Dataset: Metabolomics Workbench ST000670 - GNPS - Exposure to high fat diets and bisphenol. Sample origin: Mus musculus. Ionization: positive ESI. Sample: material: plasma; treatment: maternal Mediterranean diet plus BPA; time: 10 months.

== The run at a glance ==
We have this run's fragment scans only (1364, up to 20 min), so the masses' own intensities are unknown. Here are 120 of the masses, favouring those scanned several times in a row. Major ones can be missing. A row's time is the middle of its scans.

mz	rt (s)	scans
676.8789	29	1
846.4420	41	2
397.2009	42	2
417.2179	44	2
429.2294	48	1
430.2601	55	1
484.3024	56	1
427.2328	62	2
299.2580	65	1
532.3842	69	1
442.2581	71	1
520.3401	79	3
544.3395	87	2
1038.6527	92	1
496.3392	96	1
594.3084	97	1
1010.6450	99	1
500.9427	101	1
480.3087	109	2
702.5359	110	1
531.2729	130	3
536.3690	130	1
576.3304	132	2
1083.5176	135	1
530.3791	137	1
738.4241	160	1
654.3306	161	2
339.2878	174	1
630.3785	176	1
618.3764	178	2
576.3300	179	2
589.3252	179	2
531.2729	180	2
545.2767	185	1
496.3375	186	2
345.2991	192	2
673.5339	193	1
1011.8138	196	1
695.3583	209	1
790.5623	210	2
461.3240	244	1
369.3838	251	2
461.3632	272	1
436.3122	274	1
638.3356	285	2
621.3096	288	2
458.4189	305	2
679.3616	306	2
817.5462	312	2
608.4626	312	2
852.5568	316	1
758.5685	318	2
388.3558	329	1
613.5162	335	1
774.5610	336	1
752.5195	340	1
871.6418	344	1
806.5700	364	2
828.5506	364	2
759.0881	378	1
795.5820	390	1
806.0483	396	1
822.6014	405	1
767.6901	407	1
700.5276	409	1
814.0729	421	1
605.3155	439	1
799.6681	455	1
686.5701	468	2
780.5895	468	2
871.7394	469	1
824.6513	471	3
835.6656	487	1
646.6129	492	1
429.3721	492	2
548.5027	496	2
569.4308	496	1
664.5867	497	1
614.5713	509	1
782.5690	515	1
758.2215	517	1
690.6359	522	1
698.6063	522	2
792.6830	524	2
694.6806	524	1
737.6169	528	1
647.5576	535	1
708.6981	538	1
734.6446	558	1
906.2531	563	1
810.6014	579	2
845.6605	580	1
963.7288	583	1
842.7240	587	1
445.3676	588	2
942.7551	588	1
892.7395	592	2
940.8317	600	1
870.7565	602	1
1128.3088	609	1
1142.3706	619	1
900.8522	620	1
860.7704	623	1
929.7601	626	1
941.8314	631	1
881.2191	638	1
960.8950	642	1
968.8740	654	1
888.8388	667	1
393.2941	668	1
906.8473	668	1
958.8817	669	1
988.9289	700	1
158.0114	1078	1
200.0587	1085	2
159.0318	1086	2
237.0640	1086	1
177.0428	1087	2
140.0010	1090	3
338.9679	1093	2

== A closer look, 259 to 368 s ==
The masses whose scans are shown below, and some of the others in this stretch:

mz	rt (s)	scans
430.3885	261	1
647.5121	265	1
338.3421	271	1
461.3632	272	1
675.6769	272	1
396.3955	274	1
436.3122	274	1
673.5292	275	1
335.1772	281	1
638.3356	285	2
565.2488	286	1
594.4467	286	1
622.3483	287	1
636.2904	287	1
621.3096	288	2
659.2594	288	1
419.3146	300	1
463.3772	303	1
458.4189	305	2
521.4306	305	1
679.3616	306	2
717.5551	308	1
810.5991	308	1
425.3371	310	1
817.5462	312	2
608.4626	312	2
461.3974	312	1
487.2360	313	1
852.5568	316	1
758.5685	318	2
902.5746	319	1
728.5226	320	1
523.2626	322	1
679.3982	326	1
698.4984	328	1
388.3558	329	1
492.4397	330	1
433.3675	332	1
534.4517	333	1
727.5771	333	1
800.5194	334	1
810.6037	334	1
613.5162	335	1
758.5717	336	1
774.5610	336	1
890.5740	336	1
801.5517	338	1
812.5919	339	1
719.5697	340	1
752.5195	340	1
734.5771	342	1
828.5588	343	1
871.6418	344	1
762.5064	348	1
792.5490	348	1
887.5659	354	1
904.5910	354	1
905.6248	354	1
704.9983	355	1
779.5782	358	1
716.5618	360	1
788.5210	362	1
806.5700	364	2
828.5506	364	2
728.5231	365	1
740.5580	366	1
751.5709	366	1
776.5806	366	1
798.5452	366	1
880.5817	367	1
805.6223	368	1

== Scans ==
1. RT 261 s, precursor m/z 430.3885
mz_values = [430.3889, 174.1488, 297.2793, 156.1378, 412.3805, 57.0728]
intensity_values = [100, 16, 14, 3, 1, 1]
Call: The ion is C25H52NO4+. Likely class: Fatty Acyls.
Assigned peaks: 156.1378 C9H18NO+; 174.1488 C9H20NO2+; 297.2793 C19H37O2+; 412.3805 C25H50NO3+ loss of H2O; 430.3889 precursor

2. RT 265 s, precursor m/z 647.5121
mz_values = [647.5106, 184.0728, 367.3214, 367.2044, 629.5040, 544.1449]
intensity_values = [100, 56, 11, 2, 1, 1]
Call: Fragments are those of a sphingomyelin. Mass fits SM 30:1;O2, C35H71N2O6P, as [M+H]+.
Assigned peaks: 184.0728 C5H15NO4P+; 647.5106 precursor

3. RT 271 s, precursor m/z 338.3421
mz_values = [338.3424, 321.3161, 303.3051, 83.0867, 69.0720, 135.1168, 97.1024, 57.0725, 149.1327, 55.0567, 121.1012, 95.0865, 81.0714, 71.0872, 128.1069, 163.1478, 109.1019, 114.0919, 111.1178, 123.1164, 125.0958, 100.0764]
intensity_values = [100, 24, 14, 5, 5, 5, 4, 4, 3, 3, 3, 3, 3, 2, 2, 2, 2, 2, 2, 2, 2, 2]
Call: The ion is C22H44NO+. Likely class: Fatty Acyls.
Assigned peaks: 83.0867 C6H11+; 95.0865 C7H11+; 97.1024 C7H13+; 100.0764 C5H10NO+; 109.1019 C8H13+; 111.1178 C8H15+; 114.0919 C6H12NO+; 121.1012 C9H13+; 123.1164 C9H15+; 125.0958 C8H13O+; 128.1069 C7H14NO+; 135.1168 C10H15+; 149.1327 C11H17+; 163.1478 C12H19+; 303.3051 C22H39+ loss of H2O + NH3; 321.3161 C22H41O+ loss of NH3; 338.3424 precursor

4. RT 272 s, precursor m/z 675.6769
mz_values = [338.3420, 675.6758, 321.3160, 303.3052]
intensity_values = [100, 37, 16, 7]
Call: The ion is C44H87N2O2+. Likely class: Fatty Acyls.
Assigned peaks: 303.3052 C22H39+; 321.3160 C22H41O+; 338.3420 C22H44NO+; 675.6758 precursor

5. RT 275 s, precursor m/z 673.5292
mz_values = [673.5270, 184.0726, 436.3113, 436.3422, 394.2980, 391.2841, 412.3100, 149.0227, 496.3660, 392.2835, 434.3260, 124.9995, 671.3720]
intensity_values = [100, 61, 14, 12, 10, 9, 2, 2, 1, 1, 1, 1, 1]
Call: Level 3: SM 32:2;O2 | C37H73N2O6P | [M+H]+.
Assigned peaks: 184.0726 C5H15NO4P+; 673.5270 precursor

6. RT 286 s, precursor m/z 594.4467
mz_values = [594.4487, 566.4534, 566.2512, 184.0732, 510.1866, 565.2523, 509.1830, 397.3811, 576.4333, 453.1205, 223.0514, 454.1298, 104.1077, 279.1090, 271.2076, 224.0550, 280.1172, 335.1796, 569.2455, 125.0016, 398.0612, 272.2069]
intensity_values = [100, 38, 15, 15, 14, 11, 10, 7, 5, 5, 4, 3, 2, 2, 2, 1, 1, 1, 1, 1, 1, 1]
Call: Lipid: LPC 23:0 (C31H64NO7P, [M+H]+).
Assigned peaks: 104.1077 C5H14NO+; 184.0732 C5H15NO4P+; 223.0514 C11H12O3P+; 271.2076 C19H27O+; 397.3811 C29H49+; 566.4534 C30H65NO6P+ loss of CO; 594.4487 precursor

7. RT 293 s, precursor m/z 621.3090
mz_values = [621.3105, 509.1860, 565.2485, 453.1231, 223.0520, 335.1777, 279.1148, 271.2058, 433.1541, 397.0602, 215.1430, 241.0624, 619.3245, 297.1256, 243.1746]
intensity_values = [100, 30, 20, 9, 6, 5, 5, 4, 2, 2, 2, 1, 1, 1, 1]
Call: C33H51O7P2+; most likely C33H50O7P2 as [M+H]+. No structure assigned. Likely class: Benzene and substituted derivatives.
Assigned peaks: 215.1430 C15H19O+; 223.0520 C11H12O3P+; 271.2058 C19H27O+; 397.0602 C17H19O7P2+; 433.1541 C19H31O7P2+; 453.1231 C21H27O7P2+; 509.1860 C25H35O7P2+; 565.2485 C29H43O7P2+ loss of C4H8; 621.3105 precursor

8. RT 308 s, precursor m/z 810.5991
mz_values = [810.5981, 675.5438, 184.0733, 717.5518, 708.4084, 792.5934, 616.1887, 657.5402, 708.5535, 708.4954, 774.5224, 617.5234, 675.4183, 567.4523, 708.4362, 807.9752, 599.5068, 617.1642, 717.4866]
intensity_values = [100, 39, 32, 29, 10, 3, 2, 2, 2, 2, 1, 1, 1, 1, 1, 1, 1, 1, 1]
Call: [M+H]+ of PC 38:4, C46H84NO8P (rule-based lipid annotation).
Assigned peaks: 184.0733 C5H15NO4P+; 708.4954 C40H71NO7P+; 792.5934 C46H83NO7P+ loss of H2O; 810.5981 precursor

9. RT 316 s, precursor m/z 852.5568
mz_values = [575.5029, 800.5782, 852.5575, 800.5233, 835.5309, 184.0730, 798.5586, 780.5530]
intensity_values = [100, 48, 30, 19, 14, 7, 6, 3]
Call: phosphatidylinositol; PI 34:2; C43H79O13P; [M+NH4]+.
Assigned peaks: 575.5029 C37H67O4+; 800.5233 C39H79NO13P+ loss of C4H4; 835.5309 C43H80O13P+ loss of NH3; 852.5575 precursor

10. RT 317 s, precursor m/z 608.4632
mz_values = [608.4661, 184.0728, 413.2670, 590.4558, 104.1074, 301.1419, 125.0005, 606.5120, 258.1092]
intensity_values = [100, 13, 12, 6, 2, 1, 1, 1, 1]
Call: [M+H]+ of LPC 24:0, C32H66NO7P (rule-based lipid annotation).
Assigned peaks: 104.1074 C5H14NO+; 125.0005 C2H6O4P+; 184.0728 C5H15NO4P+; 258.1092 C8H21NO6P+; 413.2670 C19H42O7P+; 590.4558 C32H65NO6P+ loss of H2O; 608.4661 precursor

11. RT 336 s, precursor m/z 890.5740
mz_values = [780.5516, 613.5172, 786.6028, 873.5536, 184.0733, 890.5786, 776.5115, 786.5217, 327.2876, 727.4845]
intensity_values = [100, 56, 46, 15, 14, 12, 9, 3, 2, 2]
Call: The ion is C46H85NO13P+. Likely class: Glycerophospholipids.
Assigned peaks: 184.0733 C5H15NO4P+; 613.5172 C40H69O4+; 873.5536 C46H82O13P+ loss of NH3; 890.5786 precursor

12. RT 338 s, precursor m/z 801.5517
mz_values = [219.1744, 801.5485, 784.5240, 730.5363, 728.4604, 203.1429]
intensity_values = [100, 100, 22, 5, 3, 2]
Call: Tentatively Irganox 3114, CC(C)(C)c1cc(Cn2c(=O)n(Cc3cc(C(C)(C)C)c(O)c(C(C)(C)C)c3)c(=O)n(Cc3cc(C(C)(C)C)c(O)c(C(C)(C)C)c3)c2=O)cc(C(C)(C)C)c1O (C48H69N3O6, [M+NH4]+). Likely class: Benzene and substituted derivatives.
Assigned peaks: 219.1744 C15H23O+; 730.5363 C47H72NO5+ loss of CHN3O; 784.5240 C48H70N3O6+ loss of NH3; 801.5485 precursor
Candidates for C48H69N3O6 [M+NH4]+, with the chance of each: Irganox 3114, CC(C)(C)c1cc(Cn2c(=O)n(Cc3cc(C(C)(C)C)c(O)c(C(C)(C)C)c3)c(=O)n(Cc3cc(C(C)(C)C)c(O)c(C(C)(C)C)c3)c2=O)cc(C(C)(C)C)c1O, p=0.65; none of these, p=0.35

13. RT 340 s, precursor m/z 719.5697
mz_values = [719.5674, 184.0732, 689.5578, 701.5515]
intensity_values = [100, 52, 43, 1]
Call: C39H80N2O7P+; most likely C39H79N2O7P as [M+H]+. No structure assigned.
Assigned peaks: 184.0732 C5H15NO4P+; 689.5578 C38H78N2O6P+ loss of CH2O; 719.5674 precursor

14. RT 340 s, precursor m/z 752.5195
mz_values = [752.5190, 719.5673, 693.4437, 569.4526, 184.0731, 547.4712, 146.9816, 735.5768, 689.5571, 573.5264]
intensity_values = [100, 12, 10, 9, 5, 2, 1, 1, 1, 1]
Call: Ion formula probably C40H76NNaO8P+. Likely class: Glycerophospholipids.
Assigned peaks: 146.9816 C2H5NaO4P+; 693.4437 C37H67NaO8P+ loss of C3H9N; 752.5190 precursor

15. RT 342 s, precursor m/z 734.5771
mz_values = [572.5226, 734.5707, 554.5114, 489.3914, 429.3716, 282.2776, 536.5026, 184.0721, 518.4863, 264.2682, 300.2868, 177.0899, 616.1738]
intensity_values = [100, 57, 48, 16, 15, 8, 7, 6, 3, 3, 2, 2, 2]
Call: [M+H]+ of C40H79NO10. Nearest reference: HexCer 34:0;O4; the fit is partial. Compound class: hexosylceramide.
Assigned peaks: 264.2682 C18H34N+; 282.2776 C18H36NO+; 536.5026 C34H66NO3+; 554.5114 C34H68NO4+; 572.5226 C34H70NO5+; 734.5707 precursor

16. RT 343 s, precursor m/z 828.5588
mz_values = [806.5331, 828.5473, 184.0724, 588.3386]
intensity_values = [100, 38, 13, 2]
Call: Ion formula probably C48H79NO8P+. A better scan would help confirm this. Some main peaks are unassigned, so the spectrum may be mixed.

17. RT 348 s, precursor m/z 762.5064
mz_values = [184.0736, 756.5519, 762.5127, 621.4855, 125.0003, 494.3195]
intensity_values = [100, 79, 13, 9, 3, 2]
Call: Formula only (level 4): ion C43H73NO8P+; adduct uncertain.
Assigned peaks: 184.0736 C5H15NO4P+; 762.5127 precursor

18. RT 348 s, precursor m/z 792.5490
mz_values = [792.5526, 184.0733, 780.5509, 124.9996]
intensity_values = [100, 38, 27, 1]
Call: Ion formula probably C45H79NO8P+. A better scan would help confirm this.
Assigned peaks: 184.0733 C5H15NO4P+; 792.5526 precursor

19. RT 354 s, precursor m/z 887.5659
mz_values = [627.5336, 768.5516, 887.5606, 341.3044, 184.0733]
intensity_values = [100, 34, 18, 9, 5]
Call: C47H84O13P+; most likely C47H83O13P as [M+H]+. No structure assigned. Likely class: Glycerophospholipids.
Assigned peaks: 341.3044 C21H41O3+; 627.5336 C41H71O4+; 887.5606 precursor

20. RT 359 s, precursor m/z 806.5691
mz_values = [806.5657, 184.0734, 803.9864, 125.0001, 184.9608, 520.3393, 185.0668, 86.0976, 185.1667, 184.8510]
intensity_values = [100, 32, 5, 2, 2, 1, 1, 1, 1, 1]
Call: phosphatidylcholine; PC 38:6; C46H80NO8P; [M+H]+.
Assigned peaks: 125.0001 C2H6O4P+; 184.0734 C5H15NO4P+; 806.5657 precursor

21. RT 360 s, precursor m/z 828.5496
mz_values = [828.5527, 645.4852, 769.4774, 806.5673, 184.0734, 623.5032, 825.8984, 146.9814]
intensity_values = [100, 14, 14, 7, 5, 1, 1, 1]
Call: Comes out with scan 20, and the two masses fit one molecule, C46H80NO8P, as [M+H]+ there and [M+Na]+ here. That would make the ion C46H80NNaO8P+.
Assigned peaks: 146.9814 C2H5NaO4P+; 769.4774 C43H71NaO8P+ loss of C3H9N; 828.5527 precursor

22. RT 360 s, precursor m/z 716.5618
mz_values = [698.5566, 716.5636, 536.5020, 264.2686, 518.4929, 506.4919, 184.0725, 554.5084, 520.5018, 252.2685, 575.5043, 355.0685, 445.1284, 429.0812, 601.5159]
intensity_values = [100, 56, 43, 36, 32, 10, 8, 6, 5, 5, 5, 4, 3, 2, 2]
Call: C40H78NO9+; most likely C40H77NO9 as [M+H]+. No structure assigned. Likely class: Sphingolipids.
Assigned peaks: 252.2685 C17H34N+; 264.2686 C18H34N+; 506.4919 C33H64NO2+; 518.4929 C34H64NO2+; 536.5020 C34H66NO3+; 575.5043 C37H67O4+; 698.5566 C40H76NO8+ loss of H2O; 716.5636 precursor

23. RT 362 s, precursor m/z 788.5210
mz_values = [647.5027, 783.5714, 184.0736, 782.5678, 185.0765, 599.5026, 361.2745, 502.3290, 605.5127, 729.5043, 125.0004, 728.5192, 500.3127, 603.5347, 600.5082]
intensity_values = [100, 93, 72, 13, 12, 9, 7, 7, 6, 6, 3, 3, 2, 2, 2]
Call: The ion is C45H75NO8P+. Likely class: Glycerophospholipids.
Assigned peaks: 184.0736 C5H15NO4P+; 361.2745 C23H37O3+; 502.3290 C26H49NO6P+; 599.5026 C39H67O4+; 605.5127 C38H69O5+; 647.5027 C43H67O4+

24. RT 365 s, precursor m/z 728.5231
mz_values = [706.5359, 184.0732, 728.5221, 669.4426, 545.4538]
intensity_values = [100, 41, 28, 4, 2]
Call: The ion is C38H76NNaO8P+. Another ion of the same compound would help confirm this. Some main peaks are unassigned, so the spectrum may be mixed.

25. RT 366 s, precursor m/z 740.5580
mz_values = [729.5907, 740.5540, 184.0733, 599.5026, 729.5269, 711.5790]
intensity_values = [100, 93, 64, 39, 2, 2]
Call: Lipid: PC O-34:4 (C42H78NO7P, [M+H]+).
Assigned peaks: 184.0733 C5H15NO4P+; 599.5026 C39H67O4+; 740.5540 precursor

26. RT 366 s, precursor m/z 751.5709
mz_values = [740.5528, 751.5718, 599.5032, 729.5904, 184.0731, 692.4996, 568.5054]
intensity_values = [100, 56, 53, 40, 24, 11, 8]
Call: The ion is C41H81N2NaO6P+.

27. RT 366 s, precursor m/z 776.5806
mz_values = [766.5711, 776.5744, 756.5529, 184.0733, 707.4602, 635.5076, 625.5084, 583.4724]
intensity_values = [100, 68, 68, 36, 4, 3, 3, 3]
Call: Ion formula probably C42H83NO9P+. A better scan would help confirm this.

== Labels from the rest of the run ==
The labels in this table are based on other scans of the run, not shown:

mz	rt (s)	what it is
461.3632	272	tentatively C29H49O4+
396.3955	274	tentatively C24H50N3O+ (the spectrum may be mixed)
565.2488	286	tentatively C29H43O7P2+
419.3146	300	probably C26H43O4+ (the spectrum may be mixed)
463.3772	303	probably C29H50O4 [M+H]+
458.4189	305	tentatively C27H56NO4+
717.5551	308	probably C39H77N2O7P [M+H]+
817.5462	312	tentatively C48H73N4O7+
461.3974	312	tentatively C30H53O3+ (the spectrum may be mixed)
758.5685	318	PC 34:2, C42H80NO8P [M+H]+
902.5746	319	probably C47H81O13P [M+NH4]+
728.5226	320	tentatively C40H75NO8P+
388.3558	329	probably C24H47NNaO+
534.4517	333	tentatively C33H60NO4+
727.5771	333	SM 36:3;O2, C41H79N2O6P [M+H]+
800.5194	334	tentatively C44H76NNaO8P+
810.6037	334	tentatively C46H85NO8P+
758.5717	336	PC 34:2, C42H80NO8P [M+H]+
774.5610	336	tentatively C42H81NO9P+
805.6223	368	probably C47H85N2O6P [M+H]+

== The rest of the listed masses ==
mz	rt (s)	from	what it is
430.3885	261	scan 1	C25H52NO4+
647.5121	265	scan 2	SM 30:1;O2, C35H71N2O6P [M+H]+
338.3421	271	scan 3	C22H44NO+
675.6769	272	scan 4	C44H87N2O2+
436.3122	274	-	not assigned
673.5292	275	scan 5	SM 32:2;O2, C37H73N2O6P [M+H]+
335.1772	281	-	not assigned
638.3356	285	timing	probably [M+NH4]+ of the molecule that gives 621.3096 (C33H50O7P2)
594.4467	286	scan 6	LPC 23:0, C31H64NO7P [M+H]+
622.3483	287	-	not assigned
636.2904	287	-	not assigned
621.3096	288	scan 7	probably C33H50O7P2 [M+H]+
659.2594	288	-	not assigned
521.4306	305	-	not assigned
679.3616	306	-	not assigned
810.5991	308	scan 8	PC 38:4, C46H84NO8P [M+H]+
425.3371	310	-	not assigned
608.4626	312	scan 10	LPC 24:0, C32H66NO7P [M+H]+
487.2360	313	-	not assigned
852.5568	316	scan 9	PI 34:2, C43H79O13P [M+NH4]+
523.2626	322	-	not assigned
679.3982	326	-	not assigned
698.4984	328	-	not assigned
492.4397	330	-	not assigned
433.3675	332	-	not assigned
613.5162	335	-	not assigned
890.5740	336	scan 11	C46H85NO13P+
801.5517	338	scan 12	tentatively Irganox 3114, C48H69N3O6 [M+NH4]+, usually a lab contaminant
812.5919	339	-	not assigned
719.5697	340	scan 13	probably C39H79N2O7P [M+H]+
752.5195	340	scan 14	tentatively C40H76NNaO8P+
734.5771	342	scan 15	tentatively HexCer 34:0;O4 or an isomer, C40H79NO10 [M+H]+
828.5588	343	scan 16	tentatively C48H79NO8P+ (the spectrum may be mixed)
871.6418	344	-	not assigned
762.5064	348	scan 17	C43H73NO8P+
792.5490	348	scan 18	tentatively C45H79NO8P+
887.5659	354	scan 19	probably C47H83O13P [M+H]+
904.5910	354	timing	probably [M+NH4]+ of the molecule that gives 887.5659 (C47H83O13P)
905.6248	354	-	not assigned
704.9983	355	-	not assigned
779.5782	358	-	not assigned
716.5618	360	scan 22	probably C40H77NO9 [M+H]+
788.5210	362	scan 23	C45H75NO8P+
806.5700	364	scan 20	PC 38:6, C46H80NO8P [M+H]+
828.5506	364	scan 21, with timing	probably [M+Na]+ of the molecule that gives 806.5700 (PC 38:6)
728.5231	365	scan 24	probably C38H76NNaO8P+ (the spectrum may be mixed)
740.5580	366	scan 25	PC O-34:4, C42H78NO7P [M+H]+
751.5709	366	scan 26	probably C41H81N2NaO6P+
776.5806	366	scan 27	tentatively C42H83NO9P+
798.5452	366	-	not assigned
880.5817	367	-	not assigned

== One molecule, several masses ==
- At 288 s, 2 masses probably come from one molecule, C33H50O7P2: 621.3096 [M+H]+ and 638.3356 [M+NH4]+.
- At 354 s, 2 masses probably come from one molecule, C47H83O13P: 887.5659 [M+H]+ and 904.5910 [M+NH4]+.
- At 364 s, 2 masses probably come from one molecule, PC 38:6 (C46H80NO8P): 806.5700 [M+H]+ and 828.5506 [M+Na]+.